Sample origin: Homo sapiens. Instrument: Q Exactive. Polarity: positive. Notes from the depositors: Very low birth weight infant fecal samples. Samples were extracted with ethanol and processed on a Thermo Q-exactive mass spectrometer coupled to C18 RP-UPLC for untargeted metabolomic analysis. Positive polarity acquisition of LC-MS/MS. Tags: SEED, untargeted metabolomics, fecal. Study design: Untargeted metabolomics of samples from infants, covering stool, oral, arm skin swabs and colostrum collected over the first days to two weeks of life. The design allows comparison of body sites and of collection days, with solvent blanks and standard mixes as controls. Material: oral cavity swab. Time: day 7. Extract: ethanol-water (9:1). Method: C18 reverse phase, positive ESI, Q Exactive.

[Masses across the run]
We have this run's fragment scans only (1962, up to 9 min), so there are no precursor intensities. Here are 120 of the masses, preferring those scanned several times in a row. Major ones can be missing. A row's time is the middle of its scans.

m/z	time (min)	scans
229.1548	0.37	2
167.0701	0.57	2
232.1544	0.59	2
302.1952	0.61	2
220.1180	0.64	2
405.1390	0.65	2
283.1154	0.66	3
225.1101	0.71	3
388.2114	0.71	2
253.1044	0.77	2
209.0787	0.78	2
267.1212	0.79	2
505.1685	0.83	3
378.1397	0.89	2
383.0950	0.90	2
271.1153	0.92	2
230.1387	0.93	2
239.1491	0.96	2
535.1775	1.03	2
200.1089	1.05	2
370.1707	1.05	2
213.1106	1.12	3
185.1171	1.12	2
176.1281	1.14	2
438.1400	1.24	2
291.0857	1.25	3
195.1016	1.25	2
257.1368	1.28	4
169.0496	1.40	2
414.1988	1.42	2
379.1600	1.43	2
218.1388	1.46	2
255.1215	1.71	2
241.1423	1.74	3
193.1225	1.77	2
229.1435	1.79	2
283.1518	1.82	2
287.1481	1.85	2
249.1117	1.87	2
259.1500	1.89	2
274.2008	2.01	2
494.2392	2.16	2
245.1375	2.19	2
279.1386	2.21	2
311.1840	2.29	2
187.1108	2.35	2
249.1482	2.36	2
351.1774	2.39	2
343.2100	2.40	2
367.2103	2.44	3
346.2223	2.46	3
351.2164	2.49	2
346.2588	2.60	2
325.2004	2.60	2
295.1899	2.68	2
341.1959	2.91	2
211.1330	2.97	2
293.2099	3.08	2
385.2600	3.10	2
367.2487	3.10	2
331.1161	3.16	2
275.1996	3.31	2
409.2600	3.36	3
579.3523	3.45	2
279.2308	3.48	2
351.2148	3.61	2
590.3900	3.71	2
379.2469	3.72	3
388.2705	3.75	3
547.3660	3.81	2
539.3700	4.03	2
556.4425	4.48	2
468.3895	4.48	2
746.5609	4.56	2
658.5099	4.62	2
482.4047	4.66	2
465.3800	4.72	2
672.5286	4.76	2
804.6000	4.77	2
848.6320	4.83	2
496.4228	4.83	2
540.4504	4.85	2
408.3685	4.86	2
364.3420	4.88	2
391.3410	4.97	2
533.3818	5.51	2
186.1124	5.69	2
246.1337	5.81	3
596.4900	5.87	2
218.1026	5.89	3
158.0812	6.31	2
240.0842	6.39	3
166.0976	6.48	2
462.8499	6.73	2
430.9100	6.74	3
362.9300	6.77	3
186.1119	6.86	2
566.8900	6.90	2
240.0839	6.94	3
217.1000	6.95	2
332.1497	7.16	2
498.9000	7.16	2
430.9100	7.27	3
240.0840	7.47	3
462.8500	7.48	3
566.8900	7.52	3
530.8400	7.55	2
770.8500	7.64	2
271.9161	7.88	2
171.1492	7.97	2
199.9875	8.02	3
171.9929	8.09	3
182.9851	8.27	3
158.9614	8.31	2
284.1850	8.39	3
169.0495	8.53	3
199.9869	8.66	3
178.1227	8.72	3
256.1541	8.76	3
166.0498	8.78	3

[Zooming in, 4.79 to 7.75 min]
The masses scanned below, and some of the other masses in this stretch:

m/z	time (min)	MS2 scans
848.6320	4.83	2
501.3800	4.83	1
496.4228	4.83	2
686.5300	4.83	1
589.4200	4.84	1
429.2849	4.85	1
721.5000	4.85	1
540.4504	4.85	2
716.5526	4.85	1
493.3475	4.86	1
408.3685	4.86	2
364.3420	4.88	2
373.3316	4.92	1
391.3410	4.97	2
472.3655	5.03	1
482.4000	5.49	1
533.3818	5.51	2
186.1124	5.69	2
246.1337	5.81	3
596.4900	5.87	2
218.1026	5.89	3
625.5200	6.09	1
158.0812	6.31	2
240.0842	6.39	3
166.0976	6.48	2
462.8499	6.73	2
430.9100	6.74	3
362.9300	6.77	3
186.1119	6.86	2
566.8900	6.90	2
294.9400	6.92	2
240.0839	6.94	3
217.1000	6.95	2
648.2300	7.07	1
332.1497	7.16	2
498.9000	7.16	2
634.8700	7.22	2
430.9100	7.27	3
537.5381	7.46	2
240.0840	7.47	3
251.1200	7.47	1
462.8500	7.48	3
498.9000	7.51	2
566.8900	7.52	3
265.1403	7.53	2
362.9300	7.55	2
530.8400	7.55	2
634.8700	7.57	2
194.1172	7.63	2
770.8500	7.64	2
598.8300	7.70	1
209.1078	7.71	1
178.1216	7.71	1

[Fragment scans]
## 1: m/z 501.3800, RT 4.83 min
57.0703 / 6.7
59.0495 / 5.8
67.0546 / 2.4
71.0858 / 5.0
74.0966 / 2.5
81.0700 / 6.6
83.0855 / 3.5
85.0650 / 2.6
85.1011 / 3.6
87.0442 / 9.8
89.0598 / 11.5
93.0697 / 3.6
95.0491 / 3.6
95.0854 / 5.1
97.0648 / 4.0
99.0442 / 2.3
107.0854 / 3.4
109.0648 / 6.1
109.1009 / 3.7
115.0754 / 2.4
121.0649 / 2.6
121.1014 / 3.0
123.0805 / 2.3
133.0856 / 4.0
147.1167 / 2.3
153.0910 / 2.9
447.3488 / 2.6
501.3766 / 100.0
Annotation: Tentative composition C28H53O7+. This scan alone may not settle the call.
Fragment ions:
  501.3766 C28H53O7+ precursor
  447.3488 C28H47O4+ (loss of 3 H2O)
  153.0910 C9H13O2+
  147.1167 C11H15+
  121.0649 C8H9O+
  115.0754 C6H11O2+
  109.1009 C8H13+
  109.0648 C7H9O+
  107.0854 C8H11+
  99.0442 C5H7O2+
  97.0648 C6H9O+
  95.0854 C7H11+
  95.0491 C6H7O+
  93.0697 C7H9+
  87.0442 C4H7O2+
  85.1011 C6H13+
  85.0650 C5H9O+
  83.0855 C6H11+
  81.0700 C6H9+
  71.0858 C5H11+
  67.0546 C5H7+
  59.0495 C3H7O+
  57.0703 C4H9+

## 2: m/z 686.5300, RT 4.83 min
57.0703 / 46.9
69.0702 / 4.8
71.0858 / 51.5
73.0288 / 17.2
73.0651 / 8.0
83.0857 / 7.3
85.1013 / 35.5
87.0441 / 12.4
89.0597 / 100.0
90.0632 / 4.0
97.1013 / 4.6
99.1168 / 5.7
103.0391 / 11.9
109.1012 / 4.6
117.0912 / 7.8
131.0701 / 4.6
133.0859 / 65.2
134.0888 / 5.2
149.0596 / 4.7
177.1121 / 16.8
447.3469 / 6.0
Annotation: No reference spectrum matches. Formula: undetermined. Fragments with one fitting formula: 103.0391 C4H7O3+, 99.1168 C7H15+, 89.0597 C4H9O2+, 87.0441 C4H7O2+, 85.1013 C6H13+, 83.0857 C6H11+, 73.0288 C3H5O2+, 71.0858 C5H11+, 57.0703 C4H9+.

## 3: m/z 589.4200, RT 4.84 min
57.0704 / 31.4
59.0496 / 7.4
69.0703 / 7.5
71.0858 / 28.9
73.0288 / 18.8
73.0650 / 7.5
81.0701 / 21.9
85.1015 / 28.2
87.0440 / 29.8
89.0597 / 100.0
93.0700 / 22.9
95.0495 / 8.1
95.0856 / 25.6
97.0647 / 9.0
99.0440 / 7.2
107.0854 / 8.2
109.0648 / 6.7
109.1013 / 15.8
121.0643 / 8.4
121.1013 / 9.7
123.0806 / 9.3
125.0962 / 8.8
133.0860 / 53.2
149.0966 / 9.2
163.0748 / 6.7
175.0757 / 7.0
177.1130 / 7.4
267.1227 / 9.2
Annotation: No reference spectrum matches. Tentative formulas, best first: C32H62O7P+ 0.18. Fragments with one fitting formula: 149.0966 C10H13O+, 109.1013 C8H13+, 107.0854 C8H11+, 95.0856 C7H11+, 95.0495 C6H7O+, 93.0700 C7H9+, 89.0597 C4H9O2+, 87.0440 C4H7O2+, 85.1015 C6H13+, 81.0701 C6H9+, 73.0288 C3H5O2+, 71.0858 C5H11+, 69.0703 C5H9+, 59.0496 C3H7O+, 57.0704 C4H9+.

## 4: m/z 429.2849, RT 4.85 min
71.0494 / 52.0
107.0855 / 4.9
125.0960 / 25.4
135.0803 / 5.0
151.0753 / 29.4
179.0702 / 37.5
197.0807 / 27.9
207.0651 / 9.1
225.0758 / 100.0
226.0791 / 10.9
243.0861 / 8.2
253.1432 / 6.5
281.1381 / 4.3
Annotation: Likely formula C23H40O7 ([M+H]+, ion C23H41O7+).
Fragment ions:
  253.1432 C14H21O4+ (loss of C9H20O3)
  243.0861 C11H15O6+ (loss of C12H26O)
  225.0758 C11H13O5+
  207.0651 C11H11O4+
  197.0807 C10H13O4+
  179.0702 C10H11O3+
  151.0753 C9H11O2+
  107.0855 C8H11+
  71.0494 C4H7O+

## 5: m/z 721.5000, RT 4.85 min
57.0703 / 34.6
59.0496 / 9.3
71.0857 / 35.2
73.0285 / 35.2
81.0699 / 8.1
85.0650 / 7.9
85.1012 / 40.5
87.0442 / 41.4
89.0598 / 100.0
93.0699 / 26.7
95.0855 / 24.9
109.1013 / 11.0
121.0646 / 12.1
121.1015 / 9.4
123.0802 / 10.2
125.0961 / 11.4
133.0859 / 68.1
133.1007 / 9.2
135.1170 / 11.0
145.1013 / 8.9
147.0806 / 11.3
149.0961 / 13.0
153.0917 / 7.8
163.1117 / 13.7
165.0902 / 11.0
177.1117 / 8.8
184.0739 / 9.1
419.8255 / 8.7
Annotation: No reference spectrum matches. Tentative formulas, best first: C38H74O10P+ 0.36; C40H69N2O9+ 0.20. Fragments with one fitting formula: 145.1013 C11H13+, 135.1170 C10H15+, 109.1013 C8H13+, 95.0855 C7H11+, 93.0699 C7H9+, 89.0598 C4H9O2+, 87.0442 C4H7O2+, 85.1012 C6H13+, 81.0699 C6H9+, 73.0285 C3H5O2+, 71.0857 C5H11+, 59.0496 C3H7O+, 57.0703 C4H9+.

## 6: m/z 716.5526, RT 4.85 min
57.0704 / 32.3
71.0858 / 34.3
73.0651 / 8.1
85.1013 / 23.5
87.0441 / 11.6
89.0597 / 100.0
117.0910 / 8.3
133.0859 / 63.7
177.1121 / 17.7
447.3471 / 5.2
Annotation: [M+NH4]+ of C36H74O12; a weak lead is CCCCCCCCCCCCCCOCCOCCOCCOCCOCCOCCOCCOCCOCCOCCOCCO or something close to it.
Fragment ions:
  177.1121 C8H17O4+
  117.0910 C6H13O2+
  89.0597 C4H9O2+
  87.0441 C4H7O2+
  85.1013 C6H13+
  73.0651 C4H9O+
  71.0858 C5H11+
  57.0704 C4H9+

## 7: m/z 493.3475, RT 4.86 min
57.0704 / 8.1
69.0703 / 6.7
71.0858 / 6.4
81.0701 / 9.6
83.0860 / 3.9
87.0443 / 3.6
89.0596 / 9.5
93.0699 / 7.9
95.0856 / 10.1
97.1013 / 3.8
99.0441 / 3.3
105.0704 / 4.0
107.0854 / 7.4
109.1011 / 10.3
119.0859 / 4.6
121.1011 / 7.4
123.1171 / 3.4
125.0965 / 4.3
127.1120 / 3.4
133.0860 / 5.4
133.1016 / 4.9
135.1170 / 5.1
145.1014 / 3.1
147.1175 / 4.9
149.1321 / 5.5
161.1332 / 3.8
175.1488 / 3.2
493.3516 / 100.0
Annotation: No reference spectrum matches. Tentative formulas, best first: C24H49N2O8+ 0.13. Fragments with one fitting formula: 161.1332 C12H17+, 149.1321 C11H17+, 147.1175 C11H15+, 145.1014 C11H13+, 135.1170 C10H15+, 123.1171 C9H15+, 119.0859 C9H11+, 109.1011 C8H13+, 107.0854 C8H11+, 105.0704 C8H9+, 97.1013 C7H13+, 95.0856 C7H11+, 93.0699 C7H9+, 89.0596 C4H9O2+, 87.0443 C4H7O2+, 83.0860 C6H11+, 81.0701 C6H9+, 71.0858 C5H11+, 69.0703 C5H9+, 57.0704 C4H9+.

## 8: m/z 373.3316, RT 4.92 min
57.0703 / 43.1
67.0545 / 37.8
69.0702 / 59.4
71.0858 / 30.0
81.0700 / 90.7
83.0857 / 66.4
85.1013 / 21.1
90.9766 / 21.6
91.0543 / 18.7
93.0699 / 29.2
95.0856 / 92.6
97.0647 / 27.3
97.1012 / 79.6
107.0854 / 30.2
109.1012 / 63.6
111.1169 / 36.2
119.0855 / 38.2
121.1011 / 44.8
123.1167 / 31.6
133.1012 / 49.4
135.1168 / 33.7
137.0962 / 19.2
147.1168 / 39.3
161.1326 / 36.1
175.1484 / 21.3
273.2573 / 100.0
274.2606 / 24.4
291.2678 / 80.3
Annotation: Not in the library, but it fragments like MG 24:1 offset by -68.0626 = -C5H8. So [M+H]+ of C22H44O4. The link is tentative.
Fragment ions:
  175.1484 C13H19+
  161.1326 C12H17+
  147.1168 C11H15+
  135.1168 C10H15+
  123.1167 C9H15+
  119.0855 C9H11+
  111.1169 C8H15+
  109.1012 C8H13+
  107.0854 C8H11+
  97.1012 C7H13+
  97.0647 C6H9O+
  95.0856 C7H11+
  93.0699 C7H9+
  91.0543 C7H7+
  85.1013 C6H13+
  83.0857 C6H11+
  81.0700 C6H9+
  71.0858 C5H11+
  69.0702 C5H9+
  67.0545 C5H7+
  57.0703 C4H9+

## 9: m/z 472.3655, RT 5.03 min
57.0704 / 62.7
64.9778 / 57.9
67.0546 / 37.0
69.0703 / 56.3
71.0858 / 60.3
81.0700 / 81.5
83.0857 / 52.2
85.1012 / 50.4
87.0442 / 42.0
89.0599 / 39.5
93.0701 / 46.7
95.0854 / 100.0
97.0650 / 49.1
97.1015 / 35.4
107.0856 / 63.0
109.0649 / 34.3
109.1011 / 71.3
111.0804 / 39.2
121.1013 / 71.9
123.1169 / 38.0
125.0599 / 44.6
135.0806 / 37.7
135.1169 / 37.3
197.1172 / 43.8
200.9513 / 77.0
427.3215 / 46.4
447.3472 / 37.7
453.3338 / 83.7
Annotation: Tentative composition C26H50NO6+. This ion alone may not settle the call.
Fragment ions:
  197.1172 C11H17O3+
  135.1169 C10H15+
  125.0599 C7H9O2+
  123.1169 C9H15+
  111.0804 C7H11O+
  109.1011 C8H13+
  109.0649 C7H9O+
  107.0856 C8H11+
  97.1015 C7H13+
  97.0650 C6H9O+
  95.0854 C7H11+
  93.0701 C7H9+
  87.0442 C4H7O2+
  85.1012 C6H13+
  83.0857 C6H11+
  81.0700 C6H9+
  71.0858 C5H11+
  69.0703 C5H9+
  67.0546 C5H7+
  57.0704 C4H9+

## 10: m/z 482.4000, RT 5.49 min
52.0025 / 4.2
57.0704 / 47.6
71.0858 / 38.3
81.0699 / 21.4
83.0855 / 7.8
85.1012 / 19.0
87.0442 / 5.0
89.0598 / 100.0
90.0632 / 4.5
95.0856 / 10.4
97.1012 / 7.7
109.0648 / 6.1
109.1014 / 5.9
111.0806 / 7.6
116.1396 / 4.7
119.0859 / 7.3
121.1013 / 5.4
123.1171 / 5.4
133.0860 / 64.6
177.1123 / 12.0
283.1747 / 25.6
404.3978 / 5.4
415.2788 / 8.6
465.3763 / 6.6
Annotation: Composition C32H52NO2+; not identified further. This ion alone may not settle the call.
Fragment ions:
  123.1171 C9H15+
  119.0859 C9H11+
  111.0806 C7H11O+
  109.1014 C8H13+
  109.0648 C7H9O+
  97.1012 C7H13+
  95.0856 C7H11+
  87.0442 C4H7O2+
  85.1012 C6H13+
  83.0855 C6H11+
  81.0699 C6H9+
  71.0858 C5H11+
  57.0704 C4H9+

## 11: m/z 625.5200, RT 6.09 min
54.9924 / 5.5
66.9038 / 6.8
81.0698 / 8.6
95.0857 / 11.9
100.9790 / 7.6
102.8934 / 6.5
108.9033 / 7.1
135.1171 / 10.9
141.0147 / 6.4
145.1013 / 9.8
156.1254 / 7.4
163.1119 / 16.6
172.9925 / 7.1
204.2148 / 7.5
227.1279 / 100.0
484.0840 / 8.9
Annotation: Tentative composition C41H69O4+.
Fragment ions:
  227.1279 C12H19O4+
  163.1119 C11H15O+
  145.1013 C11H13+
  135.1171 C10H15+
  95.0857 C7H11+
  81.0698 C6H9+

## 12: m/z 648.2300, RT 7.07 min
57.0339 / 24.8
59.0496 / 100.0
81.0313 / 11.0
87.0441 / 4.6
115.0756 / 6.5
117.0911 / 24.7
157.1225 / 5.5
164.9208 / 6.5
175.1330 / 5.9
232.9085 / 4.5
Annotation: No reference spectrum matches. Formula: undetermined. Fragments with one fitting formula: 59.0496 C3H7O+, 57.0339 C3H5O+.

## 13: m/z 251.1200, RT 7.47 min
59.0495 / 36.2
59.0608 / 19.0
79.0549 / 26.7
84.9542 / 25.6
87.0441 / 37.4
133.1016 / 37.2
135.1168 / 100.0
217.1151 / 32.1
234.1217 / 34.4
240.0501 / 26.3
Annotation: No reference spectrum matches. Formula: undetermined. Fragments with one fitting formula: 135.1168 C10H15+, 79.0549 C6H7+, 59.0608 C2H7N2+, 59.0495 C3H7O+.

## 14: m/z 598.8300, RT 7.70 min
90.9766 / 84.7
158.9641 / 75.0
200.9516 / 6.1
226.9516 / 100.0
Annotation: Reads as inorganic or metal-containing ion.

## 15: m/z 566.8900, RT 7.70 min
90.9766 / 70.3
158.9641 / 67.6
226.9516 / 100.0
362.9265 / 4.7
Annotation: Reads as salt cluster ion.

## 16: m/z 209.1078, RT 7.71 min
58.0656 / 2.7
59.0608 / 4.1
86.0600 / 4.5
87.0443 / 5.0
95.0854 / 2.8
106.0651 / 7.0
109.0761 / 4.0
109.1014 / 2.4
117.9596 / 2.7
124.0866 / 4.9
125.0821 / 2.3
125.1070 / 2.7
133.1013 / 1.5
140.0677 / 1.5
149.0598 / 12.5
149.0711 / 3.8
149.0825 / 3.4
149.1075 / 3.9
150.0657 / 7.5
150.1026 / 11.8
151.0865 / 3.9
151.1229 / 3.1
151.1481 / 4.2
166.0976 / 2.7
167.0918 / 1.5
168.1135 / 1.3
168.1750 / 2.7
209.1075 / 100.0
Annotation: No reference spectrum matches. Formula: undetermined. Fragments with one fitting formula: 109.1014 C8H13+, 95.0854 C7H11+, 86.0600 C4H8NO+, 59.0608 C2H7N2+, 58.0656 C3H8N+.

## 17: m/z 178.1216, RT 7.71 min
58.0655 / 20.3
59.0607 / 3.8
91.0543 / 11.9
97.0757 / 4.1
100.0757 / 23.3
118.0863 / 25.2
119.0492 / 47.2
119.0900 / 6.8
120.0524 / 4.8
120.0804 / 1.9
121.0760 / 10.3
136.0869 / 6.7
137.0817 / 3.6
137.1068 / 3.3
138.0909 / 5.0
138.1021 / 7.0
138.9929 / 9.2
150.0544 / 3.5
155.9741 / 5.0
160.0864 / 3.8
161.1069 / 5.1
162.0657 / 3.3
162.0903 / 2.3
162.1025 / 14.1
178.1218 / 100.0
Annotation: Tentative composition C11H16NO+.
Fragment ions:
  178.1218 C11H16NO+ precursor
  162.0903 C10H12NO+ (loss of CH4)
  138.0909 C8H12NO+ (loss of C3H4)
  120.0804 C8H10N+ (loss of C3H6O)
  119.0492 C8H7O+ (loss of C3H9N)
  100.0757 C5H10NO+ (loss of C6H6)
  91.0543 C7H7+ (loss of C4H9NO)
  58.0655 C3H8N+ (loss of C8H8O)

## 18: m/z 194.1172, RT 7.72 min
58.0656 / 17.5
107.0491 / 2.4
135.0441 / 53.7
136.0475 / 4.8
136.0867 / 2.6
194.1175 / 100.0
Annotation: [M]+ of C11H16NO2; a weak lead is (4-carboxyphenyl)methyl-trimethylazanium, C[N+](C)(C)Cc1ccc(C(=O)O)cc1 or something close to it.
Fragment ions:
  194.1175 C11H16NO2+ precursor
  135.0441 C8H7O2+ (loss of C3H9N)
  107.0491 C7H7O+ (loss of C4H9NO)
  58.0656 C3H8N+ (loss of C8H8O2)
Ranked candidates for C11H16NO2 [M]+:
  (4-carboxyphenyl)methyl-trimethylazanium, C[N+](C)(C)Cc1ccc(C(=O)O)cc1, p=0.34
  (3-carboxyphenyl)methyl-trimethylazanium, C[N+](C)(C)Cc1cccc(C(=O)O)c1, p=0.06
  not listed, p=0.60

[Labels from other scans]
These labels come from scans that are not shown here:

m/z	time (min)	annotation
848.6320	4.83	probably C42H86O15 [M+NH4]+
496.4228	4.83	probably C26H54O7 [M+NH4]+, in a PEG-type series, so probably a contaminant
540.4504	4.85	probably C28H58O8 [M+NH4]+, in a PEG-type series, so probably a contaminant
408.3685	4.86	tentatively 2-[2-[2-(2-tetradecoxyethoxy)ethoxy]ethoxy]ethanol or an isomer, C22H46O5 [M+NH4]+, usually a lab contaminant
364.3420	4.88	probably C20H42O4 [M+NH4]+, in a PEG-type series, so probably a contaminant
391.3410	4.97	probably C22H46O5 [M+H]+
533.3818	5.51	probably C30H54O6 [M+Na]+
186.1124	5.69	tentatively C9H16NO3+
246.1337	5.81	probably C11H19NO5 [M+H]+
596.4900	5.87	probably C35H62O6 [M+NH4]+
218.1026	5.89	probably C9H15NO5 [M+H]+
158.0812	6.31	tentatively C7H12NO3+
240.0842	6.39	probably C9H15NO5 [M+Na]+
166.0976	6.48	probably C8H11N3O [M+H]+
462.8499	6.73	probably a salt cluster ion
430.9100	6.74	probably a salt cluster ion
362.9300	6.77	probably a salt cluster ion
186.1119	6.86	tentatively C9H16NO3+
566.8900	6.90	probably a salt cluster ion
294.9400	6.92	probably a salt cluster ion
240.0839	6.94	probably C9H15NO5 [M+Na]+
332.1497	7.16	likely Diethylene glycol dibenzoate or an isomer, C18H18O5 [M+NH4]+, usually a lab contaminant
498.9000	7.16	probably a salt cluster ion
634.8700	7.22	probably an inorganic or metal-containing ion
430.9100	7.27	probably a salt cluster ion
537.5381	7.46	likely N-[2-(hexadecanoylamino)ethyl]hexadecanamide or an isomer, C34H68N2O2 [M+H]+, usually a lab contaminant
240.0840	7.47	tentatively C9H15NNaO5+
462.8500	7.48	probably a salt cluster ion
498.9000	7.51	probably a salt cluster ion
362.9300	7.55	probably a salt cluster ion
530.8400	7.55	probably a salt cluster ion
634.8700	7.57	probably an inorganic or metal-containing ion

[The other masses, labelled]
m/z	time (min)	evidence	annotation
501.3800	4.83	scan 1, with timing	tentatively C28H53O7+, though it may just be [M+Na]+ of the molecule that gives 496.4228 (C26H54O7)
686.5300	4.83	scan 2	unknown
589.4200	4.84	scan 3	unknown
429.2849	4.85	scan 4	probably C23H40O7 [M+H]+
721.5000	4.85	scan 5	unknown
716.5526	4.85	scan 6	tentatively CCCCCCCCCCCCCCOCCOCCOCCOCCOCCOCCOCCOCCOCCOCCOCCO or an isomer, C36H74O12 [M+NH4]+, usually a lab contaminant
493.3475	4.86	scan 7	unknown
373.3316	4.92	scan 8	probably C22H44O4 [M+H]+
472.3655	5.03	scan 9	tentatively C26H50NO6+
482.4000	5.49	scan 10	probably C32H52NO2+
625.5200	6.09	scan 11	tentatively C41H69O4+
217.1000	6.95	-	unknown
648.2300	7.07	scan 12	unknown
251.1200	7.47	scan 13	unknown
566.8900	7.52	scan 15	probably a salt cluster ion
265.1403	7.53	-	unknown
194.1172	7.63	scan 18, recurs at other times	tentatively (4-carboxyphenyl)methyl-trimethylazanium or an isomer, C11H16NO2 [M]+, usually a lab contaminant (perhaps background, or a peak's tail)
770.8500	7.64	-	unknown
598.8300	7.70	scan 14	probably an inorganic or metal-containing ion
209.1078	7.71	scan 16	unknown
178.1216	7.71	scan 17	tentatively C11H16NO+